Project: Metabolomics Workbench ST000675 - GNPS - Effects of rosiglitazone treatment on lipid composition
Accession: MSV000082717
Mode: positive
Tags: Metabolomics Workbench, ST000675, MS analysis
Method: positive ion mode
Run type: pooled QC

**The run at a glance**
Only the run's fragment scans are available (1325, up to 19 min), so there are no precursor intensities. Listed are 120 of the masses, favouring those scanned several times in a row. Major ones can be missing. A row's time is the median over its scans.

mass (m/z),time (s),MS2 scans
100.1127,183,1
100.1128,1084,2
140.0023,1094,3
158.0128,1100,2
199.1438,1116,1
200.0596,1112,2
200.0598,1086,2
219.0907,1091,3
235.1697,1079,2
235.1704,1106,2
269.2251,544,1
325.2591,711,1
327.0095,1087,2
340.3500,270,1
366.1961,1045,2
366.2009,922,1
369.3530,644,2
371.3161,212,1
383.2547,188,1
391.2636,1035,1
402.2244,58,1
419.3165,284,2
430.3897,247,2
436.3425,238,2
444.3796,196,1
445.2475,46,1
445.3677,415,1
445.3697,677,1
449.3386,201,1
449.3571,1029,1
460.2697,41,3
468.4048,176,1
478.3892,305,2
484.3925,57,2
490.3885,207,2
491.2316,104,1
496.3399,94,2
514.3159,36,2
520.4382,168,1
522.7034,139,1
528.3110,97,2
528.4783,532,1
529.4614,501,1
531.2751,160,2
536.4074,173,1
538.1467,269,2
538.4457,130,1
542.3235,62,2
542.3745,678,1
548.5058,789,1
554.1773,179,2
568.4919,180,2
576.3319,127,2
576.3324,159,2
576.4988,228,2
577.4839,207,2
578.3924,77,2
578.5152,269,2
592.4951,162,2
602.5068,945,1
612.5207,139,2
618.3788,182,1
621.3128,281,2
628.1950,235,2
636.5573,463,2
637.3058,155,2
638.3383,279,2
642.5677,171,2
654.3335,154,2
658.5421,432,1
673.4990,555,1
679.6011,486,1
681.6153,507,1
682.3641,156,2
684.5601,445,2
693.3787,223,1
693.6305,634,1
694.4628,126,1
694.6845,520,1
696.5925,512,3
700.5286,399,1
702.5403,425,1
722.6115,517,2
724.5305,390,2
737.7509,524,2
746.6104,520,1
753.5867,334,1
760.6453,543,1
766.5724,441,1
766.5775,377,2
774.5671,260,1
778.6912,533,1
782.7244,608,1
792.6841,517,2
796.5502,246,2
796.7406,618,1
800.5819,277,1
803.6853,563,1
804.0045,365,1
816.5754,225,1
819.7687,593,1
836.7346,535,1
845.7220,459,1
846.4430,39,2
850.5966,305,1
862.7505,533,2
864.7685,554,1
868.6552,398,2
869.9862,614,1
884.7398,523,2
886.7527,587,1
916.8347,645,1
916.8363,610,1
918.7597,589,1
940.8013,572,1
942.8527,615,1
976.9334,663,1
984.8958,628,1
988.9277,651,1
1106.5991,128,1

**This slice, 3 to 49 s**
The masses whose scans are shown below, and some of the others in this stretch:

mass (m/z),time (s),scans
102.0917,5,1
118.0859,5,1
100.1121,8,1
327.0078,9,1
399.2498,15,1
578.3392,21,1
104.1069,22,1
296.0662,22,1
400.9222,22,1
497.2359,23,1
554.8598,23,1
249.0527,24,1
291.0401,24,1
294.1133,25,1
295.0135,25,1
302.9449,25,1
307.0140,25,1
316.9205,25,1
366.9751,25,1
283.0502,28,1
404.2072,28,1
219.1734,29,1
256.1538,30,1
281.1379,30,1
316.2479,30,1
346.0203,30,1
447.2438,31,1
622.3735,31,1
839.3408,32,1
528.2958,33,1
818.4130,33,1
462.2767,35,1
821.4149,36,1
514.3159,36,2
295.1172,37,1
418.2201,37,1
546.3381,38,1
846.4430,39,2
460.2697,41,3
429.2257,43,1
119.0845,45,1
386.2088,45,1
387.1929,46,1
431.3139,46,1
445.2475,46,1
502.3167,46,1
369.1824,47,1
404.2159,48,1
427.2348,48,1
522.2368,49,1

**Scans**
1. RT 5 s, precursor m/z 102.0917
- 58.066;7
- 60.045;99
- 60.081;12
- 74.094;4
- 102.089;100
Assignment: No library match. Tentative formulas, best first: C5H12NO+, score 0.56. If C5H12NO+: assigned product ions: 60.081 C3H10N+, 60.045 C2H6NO+, 58.066 C3H8N+. Precursor loses C2H2O to 60.081, C3H6 to 60.045.

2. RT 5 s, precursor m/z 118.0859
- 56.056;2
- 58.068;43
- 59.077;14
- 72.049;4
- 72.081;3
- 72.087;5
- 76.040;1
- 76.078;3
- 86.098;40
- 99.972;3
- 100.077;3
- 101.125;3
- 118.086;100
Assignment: The ion is C5H12NO2+.

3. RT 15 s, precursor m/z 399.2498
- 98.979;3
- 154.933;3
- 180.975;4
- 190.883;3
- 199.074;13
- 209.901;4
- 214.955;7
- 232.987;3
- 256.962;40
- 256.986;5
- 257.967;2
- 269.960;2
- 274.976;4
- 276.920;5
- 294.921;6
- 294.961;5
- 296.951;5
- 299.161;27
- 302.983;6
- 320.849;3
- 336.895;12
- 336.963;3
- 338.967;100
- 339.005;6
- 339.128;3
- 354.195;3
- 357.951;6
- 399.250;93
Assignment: Ion formula probably C18H40O7P+. Much of the strong signal is not assigned to this ion.

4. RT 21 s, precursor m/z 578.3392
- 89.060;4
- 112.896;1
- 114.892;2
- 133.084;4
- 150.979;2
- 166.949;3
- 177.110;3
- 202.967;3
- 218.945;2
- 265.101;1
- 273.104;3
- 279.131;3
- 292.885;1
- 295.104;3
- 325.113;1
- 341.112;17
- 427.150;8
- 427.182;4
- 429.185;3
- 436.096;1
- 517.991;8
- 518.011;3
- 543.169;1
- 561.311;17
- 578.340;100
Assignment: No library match. No formula scored well. Precursor loses NH3 to 561.311. Fragments with one fitting formula: 89.060 C4H9O2+.

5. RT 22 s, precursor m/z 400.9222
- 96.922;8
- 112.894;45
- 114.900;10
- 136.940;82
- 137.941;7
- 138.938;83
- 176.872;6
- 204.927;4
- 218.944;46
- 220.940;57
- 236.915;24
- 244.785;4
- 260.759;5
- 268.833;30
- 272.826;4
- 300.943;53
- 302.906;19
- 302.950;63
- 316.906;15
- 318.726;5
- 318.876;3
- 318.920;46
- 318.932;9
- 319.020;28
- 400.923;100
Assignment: Reads as inorganic or metal-containing ion.

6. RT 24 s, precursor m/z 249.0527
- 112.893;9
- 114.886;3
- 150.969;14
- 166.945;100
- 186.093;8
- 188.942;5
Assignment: Reads as inorganic or metal-containing ion. A better scan would help confirm this.

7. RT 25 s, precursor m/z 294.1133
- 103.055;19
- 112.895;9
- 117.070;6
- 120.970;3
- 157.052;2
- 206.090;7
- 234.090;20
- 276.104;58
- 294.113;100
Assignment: Likely oxaprozin, O=C(O)CCc1nc(-c2ccccc2)c(-c2ccccc2)o1 (C18H15NO3, [M+H]+). Likely class: Azoles.
Peak assignments:
103.055 C8H7+ (C10H9NO3 lost)
117.070 C9H9+ (C9H7NO3 lost)
276.104 C18H14NO2+ (H2O lost)
294.113 C18H16NO3+ precursor
Chance of each structure for C18H15NO3 [M+H]+:
oxaprozin, O=C(O)CCc1nc(-c2ccccc2)c(-c2ccccc2)o1: 90%
none of these: 10%

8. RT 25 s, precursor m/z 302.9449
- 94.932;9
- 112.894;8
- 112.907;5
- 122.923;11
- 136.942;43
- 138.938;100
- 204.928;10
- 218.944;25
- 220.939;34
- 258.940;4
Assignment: Reads as inorganic or metal-containing ion.

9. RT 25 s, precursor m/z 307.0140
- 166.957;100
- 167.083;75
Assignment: Reads as inorganic or metal-containing ion. A better scan would help confirm this.

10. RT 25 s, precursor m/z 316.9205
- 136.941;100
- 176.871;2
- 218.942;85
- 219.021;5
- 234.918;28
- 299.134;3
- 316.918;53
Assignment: Reads as salt cluster ion (C4H9O8PNaK2+).

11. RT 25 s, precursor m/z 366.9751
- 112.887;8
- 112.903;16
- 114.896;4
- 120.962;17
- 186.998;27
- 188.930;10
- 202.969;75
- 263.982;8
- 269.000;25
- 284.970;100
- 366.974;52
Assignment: Reads as inorganic or metal-containing ion.

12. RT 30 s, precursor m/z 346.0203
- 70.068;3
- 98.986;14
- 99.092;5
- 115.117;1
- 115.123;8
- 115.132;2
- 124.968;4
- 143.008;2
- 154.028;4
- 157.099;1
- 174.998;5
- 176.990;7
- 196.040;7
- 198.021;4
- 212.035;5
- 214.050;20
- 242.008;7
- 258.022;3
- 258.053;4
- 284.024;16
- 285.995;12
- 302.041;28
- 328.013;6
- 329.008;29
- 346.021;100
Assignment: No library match. No formula scored well. Fragments with one fitting formula: 115.123 C6H15N2+, 99.092 C5H11N2+.

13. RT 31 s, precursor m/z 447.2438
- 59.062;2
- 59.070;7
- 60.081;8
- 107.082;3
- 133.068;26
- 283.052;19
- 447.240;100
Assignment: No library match. No formula scored well. Fragments with one fitting formula: 60.081 C3H10N+, 59.062 C2H7N2+.

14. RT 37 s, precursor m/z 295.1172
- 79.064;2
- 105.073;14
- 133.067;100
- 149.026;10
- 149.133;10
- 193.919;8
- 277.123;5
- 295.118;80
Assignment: Ion formula probably C15H19O6+. A better scan would help confirm this.

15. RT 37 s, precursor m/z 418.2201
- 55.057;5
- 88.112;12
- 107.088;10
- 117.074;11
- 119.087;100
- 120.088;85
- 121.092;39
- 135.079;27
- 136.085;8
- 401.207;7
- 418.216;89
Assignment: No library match. No formula scored well. Fragments with one fitting formula: 119.087 C9H11+, 88.112 C5H14N+.

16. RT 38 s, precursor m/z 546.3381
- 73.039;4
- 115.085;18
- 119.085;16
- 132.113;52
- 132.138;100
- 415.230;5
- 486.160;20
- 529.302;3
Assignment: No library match. No formula scored well. Fragments with one fitting formula: 132.138 C7H18NO+, 132.113 C5H14N3O+.

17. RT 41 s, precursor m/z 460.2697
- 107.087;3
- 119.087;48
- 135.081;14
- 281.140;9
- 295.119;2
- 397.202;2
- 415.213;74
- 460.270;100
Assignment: Ion formula probably C26H38NO6+.
Peak assignments:
119.087 C9H11+
135.081 C9H11O+
281.140 C15H21O5+ (C11H17NO lost)
415.213 C24H31O6+ (C2H7N lost)
460.270 C26H38NO6+ precursor

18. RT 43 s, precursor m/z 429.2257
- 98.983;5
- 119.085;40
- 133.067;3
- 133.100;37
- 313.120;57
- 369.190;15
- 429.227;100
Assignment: Ion formula probably C25H33O6+. A better scan would help confirm this.

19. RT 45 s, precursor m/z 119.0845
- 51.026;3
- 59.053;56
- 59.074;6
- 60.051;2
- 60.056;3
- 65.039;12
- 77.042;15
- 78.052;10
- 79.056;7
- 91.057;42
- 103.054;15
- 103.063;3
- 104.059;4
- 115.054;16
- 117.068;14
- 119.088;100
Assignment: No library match. No formula scored well. Fragments with one fitting formula: 103.054 C8H7+, 65.039 C5H5+.

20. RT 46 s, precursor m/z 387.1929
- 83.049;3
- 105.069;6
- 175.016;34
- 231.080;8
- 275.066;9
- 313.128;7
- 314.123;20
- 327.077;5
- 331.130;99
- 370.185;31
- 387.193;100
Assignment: Ion formula probably C21H27N2O5+. This ion alone may not settle the call.
Peak assignments:
105.069 C8H9+
275.066 C13H11N2O5+ (C8H16 lost)
331.130 C17H19N2O5+ (C4H8 lost)
387.193 C21H27N2O5+ precursor

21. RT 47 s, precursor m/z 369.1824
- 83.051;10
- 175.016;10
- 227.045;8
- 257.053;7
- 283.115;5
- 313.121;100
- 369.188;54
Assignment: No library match. Tentative formulas, best first: C21H25N2O4+, score 0.56. Top candidate: [M+H]+ of C21H24N2O4. If C21H25N2O4+: fragment formulas: 313.121 C17H17N2O4+, 227.045 C12H7N2O3+. Precursor loses C4H8 to 313.121.

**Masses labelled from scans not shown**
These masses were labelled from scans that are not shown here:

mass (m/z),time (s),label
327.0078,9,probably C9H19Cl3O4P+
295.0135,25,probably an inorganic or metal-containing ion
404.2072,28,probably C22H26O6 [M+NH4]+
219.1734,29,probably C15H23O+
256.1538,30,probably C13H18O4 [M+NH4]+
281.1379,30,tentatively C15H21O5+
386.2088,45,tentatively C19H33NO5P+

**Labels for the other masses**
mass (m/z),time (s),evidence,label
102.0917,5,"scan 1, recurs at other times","unknown (perhaps background, or a peak's tail)"
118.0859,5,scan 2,probably C5H12NO2+
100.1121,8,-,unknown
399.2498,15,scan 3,tentatively C18H40O7P+ (the spectrum may be mixed)
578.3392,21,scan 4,unknown
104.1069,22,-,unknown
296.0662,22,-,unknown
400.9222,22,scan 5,probably an inorganic or metal-containing ion
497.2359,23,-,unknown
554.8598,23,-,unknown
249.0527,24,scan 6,probably an inorganic or metal-containing ion
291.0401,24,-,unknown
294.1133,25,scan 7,"likely oxaprozin, C18H15NO3 [M+H]+"
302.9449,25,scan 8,probably an inorganic or metal-containing ion
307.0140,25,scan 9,probably an inorganic or metal-containing ion
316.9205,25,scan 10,probably a salt cluster ion
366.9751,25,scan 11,probably an inorganic or metal-containing ion
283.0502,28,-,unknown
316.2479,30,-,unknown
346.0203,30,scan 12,unknown
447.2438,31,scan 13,unknown
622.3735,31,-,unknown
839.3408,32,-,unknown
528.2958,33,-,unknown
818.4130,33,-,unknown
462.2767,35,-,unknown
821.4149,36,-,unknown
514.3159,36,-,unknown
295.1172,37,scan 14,tentatively C15H19O6+
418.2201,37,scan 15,unknown
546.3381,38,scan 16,unknown
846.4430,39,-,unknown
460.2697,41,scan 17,tentatively C26H38NO6+
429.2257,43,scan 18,tentatively C25H33O6+
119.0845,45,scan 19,unknown
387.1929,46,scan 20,tentatively C21H27N2O5+
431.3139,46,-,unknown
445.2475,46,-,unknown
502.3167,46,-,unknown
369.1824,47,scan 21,unknown
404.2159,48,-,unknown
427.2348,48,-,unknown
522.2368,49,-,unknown